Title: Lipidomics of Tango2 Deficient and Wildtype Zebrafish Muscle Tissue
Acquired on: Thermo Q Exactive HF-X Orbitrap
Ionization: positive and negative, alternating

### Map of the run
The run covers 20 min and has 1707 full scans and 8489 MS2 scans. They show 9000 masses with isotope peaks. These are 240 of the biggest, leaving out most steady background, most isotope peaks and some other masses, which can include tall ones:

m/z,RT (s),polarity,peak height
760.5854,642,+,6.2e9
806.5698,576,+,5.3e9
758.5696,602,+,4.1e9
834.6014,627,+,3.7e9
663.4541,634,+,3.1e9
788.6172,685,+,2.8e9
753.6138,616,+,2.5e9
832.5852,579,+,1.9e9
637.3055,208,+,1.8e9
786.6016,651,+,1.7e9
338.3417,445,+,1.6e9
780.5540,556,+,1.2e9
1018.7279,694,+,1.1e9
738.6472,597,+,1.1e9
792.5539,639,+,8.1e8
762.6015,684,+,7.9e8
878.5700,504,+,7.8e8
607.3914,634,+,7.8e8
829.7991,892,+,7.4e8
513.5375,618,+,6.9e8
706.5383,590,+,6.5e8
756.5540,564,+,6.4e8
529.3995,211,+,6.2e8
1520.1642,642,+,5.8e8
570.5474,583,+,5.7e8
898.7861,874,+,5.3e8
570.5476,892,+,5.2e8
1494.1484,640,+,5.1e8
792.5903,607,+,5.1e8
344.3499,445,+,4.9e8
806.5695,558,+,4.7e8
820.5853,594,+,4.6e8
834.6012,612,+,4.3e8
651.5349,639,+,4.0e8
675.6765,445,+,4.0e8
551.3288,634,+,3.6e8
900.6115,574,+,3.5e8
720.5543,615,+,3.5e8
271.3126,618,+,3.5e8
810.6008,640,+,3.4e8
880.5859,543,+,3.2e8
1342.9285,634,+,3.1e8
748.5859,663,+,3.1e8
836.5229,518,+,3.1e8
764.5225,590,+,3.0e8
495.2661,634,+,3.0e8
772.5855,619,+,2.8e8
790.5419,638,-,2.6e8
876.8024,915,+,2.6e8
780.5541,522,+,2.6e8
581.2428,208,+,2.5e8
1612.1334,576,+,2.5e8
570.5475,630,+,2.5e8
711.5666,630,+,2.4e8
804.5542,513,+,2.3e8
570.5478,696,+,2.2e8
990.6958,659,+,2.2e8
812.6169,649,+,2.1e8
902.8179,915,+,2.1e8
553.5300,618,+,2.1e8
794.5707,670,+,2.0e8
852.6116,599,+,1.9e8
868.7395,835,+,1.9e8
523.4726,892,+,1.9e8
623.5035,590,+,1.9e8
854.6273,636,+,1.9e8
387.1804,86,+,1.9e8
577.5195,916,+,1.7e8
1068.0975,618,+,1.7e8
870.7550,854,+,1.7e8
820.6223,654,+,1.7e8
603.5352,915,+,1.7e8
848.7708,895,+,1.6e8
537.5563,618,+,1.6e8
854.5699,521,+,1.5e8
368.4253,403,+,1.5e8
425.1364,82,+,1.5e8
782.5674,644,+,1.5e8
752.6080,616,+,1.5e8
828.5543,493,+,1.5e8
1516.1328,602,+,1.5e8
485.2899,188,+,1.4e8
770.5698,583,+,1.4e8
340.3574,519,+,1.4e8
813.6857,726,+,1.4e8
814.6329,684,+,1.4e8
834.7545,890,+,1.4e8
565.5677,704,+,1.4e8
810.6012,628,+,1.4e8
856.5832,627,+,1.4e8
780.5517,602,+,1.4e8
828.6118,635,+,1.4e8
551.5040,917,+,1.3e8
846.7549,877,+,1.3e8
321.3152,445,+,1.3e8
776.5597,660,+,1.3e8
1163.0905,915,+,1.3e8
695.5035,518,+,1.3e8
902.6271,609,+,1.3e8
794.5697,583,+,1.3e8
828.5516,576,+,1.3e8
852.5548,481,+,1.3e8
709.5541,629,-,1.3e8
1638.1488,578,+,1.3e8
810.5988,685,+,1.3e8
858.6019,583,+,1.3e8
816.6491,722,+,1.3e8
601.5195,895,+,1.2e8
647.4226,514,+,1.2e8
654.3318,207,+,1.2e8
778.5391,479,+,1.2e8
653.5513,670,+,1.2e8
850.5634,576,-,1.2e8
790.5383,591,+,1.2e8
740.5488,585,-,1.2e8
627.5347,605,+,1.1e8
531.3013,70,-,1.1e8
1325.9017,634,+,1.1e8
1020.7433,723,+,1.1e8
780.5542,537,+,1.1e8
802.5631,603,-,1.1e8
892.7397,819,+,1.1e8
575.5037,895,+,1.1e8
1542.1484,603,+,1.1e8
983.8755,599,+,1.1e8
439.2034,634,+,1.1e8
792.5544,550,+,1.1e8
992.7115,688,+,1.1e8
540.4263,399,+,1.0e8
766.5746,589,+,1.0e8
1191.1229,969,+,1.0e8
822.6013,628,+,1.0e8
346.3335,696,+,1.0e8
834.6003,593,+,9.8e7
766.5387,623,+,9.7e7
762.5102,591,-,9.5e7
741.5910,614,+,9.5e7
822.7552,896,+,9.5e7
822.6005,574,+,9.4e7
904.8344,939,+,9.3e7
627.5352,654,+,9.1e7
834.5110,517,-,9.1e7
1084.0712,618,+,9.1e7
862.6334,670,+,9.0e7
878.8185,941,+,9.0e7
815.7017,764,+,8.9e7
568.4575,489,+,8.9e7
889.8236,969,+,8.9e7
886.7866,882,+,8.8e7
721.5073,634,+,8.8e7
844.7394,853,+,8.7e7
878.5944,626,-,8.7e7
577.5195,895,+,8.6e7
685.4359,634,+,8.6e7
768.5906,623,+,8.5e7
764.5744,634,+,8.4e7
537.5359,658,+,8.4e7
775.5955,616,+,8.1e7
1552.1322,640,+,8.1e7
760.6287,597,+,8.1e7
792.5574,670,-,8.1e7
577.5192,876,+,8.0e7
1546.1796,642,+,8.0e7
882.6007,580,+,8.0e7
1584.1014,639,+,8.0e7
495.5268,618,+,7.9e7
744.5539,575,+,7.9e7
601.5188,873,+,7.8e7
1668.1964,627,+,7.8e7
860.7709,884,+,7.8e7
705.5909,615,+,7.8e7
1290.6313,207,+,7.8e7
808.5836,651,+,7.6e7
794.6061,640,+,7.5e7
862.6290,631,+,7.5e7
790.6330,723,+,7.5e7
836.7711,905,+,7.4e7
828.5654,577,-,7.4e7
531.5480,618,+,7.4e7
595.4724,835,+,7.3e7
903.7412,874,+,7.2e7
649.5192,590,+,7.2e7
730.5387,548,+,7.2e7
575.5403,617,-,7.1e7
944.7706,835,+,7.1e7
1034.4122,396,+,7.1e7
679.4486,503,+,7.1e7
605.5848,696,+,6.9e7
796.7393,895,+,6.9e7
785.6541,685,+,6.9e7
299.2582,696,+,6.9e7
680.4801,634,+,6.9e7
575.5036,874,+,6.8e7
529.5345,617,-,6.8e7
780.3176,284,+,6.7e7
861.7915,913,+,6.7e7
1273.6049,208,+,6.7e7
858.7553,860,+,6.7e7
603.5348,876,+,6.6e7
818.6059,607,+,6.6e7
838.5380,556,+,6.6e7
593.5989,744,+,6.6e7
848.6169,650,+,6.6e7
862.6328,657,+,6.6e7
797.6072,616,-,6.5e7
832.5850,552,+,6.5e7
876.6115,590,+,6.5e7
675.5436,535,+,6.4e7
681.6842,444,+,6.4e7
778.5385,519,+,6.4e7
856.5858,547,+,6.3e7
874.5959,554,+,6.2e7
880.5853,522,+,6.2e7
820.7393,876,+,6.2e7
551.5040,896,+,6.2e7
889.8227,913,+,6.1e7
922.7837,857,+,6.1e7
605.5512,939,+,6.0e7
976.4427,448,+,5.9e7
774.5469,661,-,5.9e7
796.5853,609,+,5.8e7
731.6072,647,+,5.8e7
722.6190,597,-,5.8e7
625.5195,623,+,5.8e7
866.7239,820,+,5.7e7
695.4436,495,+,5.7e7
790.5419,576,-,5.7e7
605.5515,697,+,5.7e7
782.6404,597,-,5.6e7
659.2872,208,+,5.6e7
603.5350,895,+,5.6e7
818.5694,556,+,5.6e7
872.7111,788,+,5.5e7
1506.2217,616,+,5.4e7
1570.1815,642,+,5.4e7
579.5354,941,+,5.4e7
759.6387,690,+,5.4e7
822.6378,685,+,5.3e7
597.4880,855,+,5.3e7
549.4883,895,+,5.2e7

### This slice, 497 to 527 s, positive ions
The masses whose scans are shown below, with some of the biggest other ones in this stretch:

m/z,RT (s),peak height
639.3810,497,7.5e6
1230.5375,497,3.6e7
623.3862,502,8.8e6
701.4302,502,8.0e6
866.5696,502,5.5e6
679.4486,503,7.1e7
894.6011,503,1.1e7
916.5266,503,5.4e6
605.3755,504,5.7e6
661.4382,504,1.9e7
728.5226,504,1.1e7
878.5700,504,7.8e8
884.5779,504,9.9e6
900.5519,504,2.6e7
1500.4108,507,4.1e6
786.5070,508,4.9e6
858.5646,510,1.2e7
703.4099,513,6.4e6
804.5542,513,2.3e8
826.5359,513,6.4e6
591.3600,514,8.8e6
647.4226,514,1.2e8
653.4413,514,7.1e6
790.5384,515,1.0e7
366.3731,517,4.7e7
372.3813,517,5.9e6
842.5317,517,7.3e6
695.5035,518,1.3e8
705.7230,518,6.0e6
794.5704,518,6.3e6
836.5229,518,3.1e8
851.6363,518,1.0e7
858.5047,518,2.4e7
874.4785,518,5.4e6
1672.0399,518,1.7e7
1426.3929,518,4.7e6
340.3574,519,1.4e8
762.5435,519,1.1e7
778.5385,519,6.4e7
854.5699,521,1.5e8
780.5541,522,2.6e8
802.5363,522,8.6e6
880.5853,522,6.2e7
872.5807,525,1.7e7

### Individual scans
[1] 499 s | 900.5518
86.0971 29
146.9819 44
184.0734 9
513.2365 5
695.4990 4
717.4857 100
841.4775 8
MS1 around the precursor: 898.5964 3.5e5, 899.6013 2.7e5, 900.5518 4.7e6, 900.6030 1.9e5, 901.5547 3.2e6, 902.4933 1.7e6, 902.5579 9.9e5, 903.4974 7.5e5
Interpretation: Likely the lipid PC 44:12 (C52H80NO8P, [M+Na]+).
Fragment ions:
  146.9819: C2H5NaO4P+
  86.0971: C5H12N+

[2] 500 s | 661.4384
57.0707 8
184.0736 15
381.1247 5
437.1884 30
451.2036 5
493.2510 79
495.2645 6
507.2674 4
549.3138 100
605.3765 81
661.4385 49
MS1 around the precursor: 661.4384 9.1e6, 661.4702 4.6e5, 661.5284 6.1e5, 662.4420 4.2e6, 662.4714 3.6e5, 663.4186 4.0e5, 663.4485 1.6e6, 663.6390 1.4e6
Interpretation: Mass differences fit C4H8 to 605.3765. By mass alone: 57.0707 C4H9+. Candidate ion formulas, none certain: C44H57N2O3+ 0.18. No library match.

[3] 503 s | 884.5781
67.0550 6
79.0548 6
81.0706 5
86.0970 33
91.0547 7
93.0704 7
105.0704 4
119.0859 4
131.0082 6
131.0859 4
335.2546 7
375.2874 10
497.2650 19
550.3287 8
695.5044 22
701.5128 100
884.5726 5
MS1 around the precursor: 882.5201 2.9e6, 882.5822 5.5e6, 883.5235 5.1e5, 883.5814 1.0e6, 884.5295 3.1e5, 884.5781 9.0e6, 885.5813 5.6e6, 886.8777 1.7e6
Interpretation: By mass alone: 93.0704 C7H9+, 91.0547 C7H7+, 86.0970 C5H12N+, 79.0548 C6H7+, 67.0550 C5H7+. No confident formula. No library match.

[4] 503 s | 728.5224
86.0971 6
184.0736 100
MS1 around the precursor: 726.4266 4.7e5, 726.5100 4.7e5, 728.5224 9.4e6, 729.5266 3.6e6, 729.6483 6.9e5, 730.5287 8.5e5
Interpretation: [M+H]+ of PC 32:3, C40H74NO8P.
Fragment ions:
  184.0736: C5H15NO4P+
  86.0971: C5H12N+

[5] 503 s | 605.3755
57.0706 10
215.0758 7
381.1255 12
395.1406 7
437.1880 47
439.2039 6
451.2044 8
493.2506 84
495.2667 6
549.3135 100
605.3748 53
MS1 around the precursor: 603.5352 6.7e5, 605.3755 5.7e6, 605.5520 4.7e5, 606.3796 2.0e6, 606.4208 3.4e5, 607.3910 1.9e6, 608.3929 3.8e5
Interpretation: Mass differences fit C4H8 to 549.3135. By mass alone: 57.0706 C4H9+. Candidate ion formulas, none certain: C31H59O7P2+ 0.12. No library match.

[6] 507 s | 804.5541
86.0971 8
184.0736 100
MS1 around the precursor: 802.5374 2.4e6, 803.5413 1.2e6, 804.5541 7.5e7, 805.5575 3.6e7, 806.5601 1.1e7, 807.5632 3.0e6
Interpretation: C46H79NO8P+; most likely C46H78NO8P as [M+H]+. No structure assigned. Likely class: Glycerophospholipids.
Fragment ions:
  184.0736: C5H15NO4P+
  86.0971: C5H12N+

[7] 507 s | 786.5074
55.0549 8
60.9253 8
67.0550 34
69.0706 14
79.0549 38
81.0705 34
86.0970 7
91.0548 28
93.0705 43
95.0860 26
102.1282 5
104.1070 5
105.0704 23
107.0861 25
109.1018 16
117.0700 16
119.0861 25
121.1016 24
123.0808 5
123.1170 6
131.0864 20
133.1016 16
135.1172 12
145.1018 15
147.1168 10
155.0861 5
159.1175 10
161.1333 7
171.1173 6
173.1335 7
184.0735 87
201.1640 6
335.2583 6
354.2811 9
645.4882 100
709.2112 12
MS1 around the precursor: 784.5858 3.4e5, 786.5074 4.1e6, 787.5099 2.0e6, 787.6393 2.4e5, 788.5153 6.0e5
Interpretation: Ion formula C45H73NO8P+; adduct and structure open. Likely class: Glycerophospholipids.
Fragment ions:
  354.2811: C24H36NO+
  335.2583: C21H35O3+
  201.1640: C15H21+
  184.0735: C5H15NO4P+
  173.1335: C13H17+
  171.1173: C13H15+
  161.1333: C12H17+
  159.1175: C12H15+
  155.0861: C12H11+
  147.1168: C11H15+
  145.1018: C11H13+
  135.1172: C10H15+
  133.1016: C10H13+
  131.0864: C10H11+
  123.1170: C9H15+
  123.0808: C8H11O+
  121.1016: C9H13+
  119.0861: C9H11+
  117.0700: C9H9+
  109.1018: C8H13+
  107.0861: C8H11+
  105.0704: C8H9+
  104.1070: C5H14NO+
  102.1282: C6H16N+
  95.0860: C7H11+
  93.0705: C7H9+
  91.0548: C7H7+
  86.0970: C5H12N+
  81.0705: C6H9+
  79.0549: C6H7+
  69.0706: C5H9+
  67.0550: C5H7+
  55.0549: C4H7+

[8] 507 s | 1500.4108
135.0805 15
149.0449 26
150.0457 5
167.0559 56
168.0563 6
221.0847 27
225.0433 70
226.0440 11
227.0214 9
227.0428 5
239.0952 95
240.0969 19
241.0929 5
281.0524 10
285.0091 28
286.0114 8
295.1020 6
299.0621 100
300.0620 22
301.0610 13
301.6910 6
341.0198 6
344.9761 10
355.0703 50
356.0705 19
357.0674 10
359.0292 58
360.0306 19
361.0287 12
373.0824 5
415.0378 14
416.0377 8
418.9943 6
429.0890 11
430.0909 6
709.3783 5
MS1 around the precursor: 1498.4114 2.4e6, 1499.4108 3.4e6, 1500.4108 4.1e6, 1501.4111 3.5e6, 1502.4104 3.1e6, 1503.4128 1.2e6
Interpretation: Reads as siloxane background ion.

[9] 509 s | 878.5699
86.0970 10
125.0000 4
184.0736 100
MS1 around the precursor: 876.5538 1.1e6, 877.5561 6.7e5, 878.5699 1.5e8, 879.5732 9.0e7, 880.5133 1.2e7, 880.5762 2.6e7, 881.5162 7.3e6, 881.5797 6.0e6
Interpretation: Elutes with scan 1, and together they fit one molecule, C52H80NO8P, as [M+Na]+ there and [M+H]+ here. Likely the lipid PC 44:12 (C52H80NO8P, [M+H]+).
Fragment ions:
  184.0736: C5H15NO4P+
  125.0000: C2H6O4P+
  86.0970: C5H12N+

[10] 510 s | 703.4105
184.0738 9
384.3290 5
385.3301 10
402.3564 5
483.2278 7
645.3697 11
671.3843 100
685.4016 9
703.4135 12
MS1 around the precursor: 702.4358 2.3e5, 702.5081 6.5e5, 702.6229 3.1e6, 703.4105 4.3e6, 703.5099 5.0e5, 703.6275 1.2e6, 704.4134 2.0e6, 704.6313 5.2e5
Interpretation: No confident formula. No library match.

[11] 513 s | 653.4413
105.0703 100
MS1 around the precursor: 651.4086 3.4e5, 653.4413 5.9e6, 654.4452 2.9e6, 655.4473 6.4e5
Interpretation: By mass alone: 105.0703 C8H9+. Candidate ion formulas, none certain: C40H61O7+ 0.86. If right, neutral C40H60O7, [M+H]+. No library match.

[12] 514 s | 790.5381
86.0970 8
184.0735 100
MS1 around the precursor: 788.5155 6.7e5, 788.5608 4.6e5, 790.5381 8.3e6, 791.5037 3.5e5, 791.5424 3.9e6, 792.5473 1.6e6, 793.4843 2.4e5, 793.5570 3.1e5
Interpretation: Tentative composition C45H77NO8P+.
Fragment ions:
  184.0735: C5H15NO4P+
  86.0970: C5H12N+

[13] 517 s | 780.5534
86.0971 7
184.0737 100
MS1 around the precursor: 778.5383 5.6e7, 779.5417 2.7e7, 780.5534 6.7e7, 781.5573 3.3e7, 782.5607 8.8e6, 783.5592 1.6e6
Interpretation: phosphatidylcholine; PC 36:5; C44H78NO8P; [M+H]+. Sum composition; the individual chains are not resolved.
Fragment ions:
  184.0737: C5H15NO4P+
  86.0971: C5H12N+

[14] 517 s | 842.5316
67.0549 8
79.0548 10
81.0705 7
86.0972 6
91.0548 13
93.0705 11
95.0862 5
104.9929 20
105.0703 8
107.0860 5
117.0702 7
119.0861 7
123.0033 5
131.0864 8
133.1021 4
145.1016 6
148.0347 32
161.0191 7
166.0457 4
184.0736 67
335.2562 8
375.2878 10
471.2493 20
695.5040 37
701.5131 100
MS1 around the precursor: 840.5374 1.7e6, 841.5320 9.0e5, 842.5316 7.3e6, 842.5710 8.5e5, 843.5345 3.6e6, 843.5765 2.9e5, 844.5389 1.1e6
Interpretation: Mass differences fit C2H8NO4P to 701.5131. By mass alone: 145.1016 C11H13+, 131.0864 C10H11+, 119.0861 C9H11+, 117.0702 C9H9+, 107.0860 C8H11+, 105.0703 C8H9+, 95.0862 C7H11+, 93.0705 C7H9+, 91.0548 C7H7+, 86.0972 C5H12N+, 81.0705 C6H9+, 79.0548 C6H7+, 67.0549 C5H7+. No confident formula. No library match.

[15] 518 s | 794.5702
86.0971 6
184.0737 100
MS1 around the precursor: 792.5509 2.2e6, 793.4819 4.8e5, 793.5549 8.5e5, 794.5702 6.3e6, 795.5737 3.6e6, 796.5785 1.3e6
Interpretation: Ion formula C45H81NO8P+; adduct and structure open. Likely class: Glycerophospholipids.
Fragment ions:
  184.0737: C5H15NO4P+
  86.0971: C5H12N+

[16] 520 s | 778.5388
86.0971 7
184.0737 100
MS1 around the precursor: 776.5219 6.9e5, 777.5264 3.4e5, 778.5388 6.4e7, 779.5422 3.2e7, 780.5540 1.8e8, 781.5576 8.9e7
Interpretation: C44H77NO8P+; most likely C44H76NO8P as [M+H]+. No structure assigned. Likely class: Glycerophospholipids.
Fragment ions:
  184.0737: C5H15NO4P+
  86.0971: C5H12N+

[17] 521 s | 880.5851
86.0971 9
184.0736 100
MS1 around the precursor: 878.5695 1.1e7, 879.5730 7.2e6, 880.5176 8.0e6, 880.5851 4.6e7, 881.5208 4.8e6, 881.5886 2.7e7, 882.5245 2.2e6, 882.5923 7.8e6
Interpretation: [M+H]+ of PC 44:11, C52H82NO8P (rule-based lipid annotation). Only the total of carbons and double bonds is known.
Fragment ions:
  184.0736: C5H15NO4P+
  86.0971: C5H12N+

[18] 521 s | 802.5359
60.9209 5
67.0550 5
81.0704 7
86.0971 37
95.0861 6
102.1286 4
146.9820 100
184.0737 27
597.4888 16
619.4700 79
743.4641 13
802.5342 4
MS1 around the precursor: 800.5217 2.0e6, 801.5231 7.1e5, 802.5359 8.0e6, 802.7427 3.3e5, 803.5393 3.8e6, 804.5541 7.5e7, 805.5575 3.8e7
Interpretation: Elutes with scan 13, and together they fit one molecule, C44H78NO8P, as [M+H]+ there and [M+Na]+ here. [M+Na]+ of PC 36:5, C44H78NO8P.
Fragment ions:
  802.5342: precursor
  743.4641: C41H69NaO8P+ (C3H9N lost)
  146.9820: C2H5NaO4P+
  102.1286: C6H16N+
  95.0861: C7H11+
  86.0971: C5H12N+
  81.0704: C6H9+
  67.0550: C5H7+

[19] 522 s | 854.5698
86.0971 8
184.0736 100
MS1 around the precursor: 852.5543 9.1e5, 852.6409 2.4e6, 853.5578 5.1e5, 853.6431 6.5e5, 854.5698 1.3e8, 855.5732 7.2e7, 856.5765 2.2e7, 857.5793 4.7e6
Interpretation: [M+H]+ of PC 42:10, C50H80NO8P.
Fragment ions:
  184.0736: C5H15NO4P+
  86.0971: C5H12N+

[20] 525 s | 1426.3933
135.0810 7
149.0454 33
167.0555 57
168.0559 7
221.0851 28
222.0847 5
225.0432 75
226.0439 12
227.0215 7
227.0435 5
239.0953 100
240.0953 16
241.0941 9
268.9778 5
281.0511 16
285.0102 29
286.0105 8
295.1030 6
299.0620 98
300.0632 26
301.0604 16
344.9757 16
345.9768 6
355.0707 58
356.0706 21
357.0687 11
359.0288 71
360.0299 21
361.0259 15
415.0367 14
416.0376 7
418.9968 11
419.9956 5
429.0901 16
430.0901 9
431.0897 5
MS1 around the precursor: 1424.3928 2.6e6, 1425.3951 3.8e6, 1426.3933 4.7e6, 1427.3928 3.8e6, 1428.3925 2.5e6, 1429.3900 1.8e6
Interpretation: By mass alone: 149.0454 C5H9O5+, 135.0810 C9H11O+. No confident formula. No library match.

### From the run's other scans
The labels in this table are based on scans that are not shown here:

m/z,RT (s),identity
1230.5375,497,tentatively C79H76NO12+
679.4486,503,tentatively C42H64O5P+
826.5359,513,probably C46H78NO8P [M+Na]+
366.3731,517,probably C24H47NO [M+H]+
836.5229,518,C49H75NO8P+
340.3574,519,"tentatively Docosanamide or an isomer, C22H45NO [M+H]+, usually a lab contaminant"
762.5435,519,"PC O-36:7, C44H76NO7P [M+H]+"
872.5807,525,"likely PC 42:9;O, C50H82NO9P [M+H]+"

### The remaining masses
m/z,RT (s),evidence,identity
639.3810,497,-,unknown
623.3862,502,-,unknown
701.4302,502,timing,probably [M+Na]+ of the molecule that gives 679.4486 (tentatively C42H63O5P)
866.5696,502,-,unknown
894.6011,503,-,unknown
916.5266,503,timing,probably [M+K]+ of the molecule that gives 878.5700 (likely PC 44:12)
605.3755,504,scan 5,unknown
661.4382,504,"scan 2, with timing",probably [M+H-H2O]+ of the molecule that gives 679.4486 (tentatively C42H63O5P)
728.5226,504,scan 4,"PC 32:3, C40H74NO8P [M+H]+"
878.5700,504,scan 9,"likely PC 44:12, C52H80NO8P [M+H]+"
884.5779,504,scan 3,unknown
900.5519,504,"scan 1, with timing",probably [M+Na]+ of the molecule that gives 878.5700 (likely PC 44:12)
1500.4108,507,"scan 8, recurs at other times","probably a siloxane background ion (perhaps background, or a peak's tail)"
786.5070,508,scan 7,C45H73NO8P+
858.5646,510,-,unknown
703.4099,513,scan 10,unknown
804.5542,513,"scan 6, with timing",probably [M+H]+ of the molecule that gives 826.5359 (C46H78NO8P)
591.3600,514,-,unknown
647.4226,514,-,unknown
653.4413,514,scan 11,unknown
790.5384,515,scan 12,tentatively C45H77NO8P+
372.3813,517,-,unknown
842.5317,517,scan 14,unknown
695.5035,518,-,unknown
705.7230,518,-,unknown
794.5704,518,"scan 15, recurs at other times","C45H81NO8P+ (perhaps background, or a peak's tail)"
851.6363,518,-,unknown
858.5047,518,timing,probably [M+Na]+ of the molecule that gives 836.5229 (C49H74NO8P)
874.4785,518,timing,probably [M+K]+ of the molecule that gives 836.5229 (C49H74NO8P)
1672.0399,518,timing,probably [2M+H]+ of the molecule that gives 836.5229 (C49H74NO8P)
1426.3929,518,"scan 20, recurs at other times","unknown (perhaps background, or a peak's tail)"
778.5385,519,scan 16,probably C44H76NO8P [M+H]+
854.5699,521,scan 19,"PC 42:10, C50H80NO8P [M+H]+"
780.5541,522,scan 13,"PC 36:5, C44H78NO8P [M+H]+"
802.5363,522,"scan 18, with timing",probably [M+Na]+ of the molecule that gives 780.5541 (PC 36:5)
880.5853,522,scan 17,"PC 44:11, C52H82NO8P [M+H]+"

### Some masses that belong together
- At 503 s, 3 masses probably come from one molecule, C42H63O5P: 679.4486 [M+H]+, 701.4302 [M+Na]+ and 661.4382 [M+H-H2O]+.
- At 504 s, 3 masses probably come from one molecule, likely PC 44:12 (C52H80NO8P): 878.5700 [M+H]+, 900.5519 [M+Na]+ and 916.5266 [M+K]+.
- At 513 s, 2 masses probably come from one molecule, C46H78NO8P: 826.5359 [M+Na]+ and 804.5542 [M+H]+.
- At 518 s, 4 masses probably come from one molecule, C49H74NO8P: 836.5229 [M+H]+, 858.5047 [M+Na]+, 874.4785 [M+K]+ and 1672.0399 [2M+H]+.
- At 522 s, 2 masses probably come from one molecule, PC 36:5 (C44H78NO8P): 780.5541 [M+H]+ and 802.5363 [M+Na]+.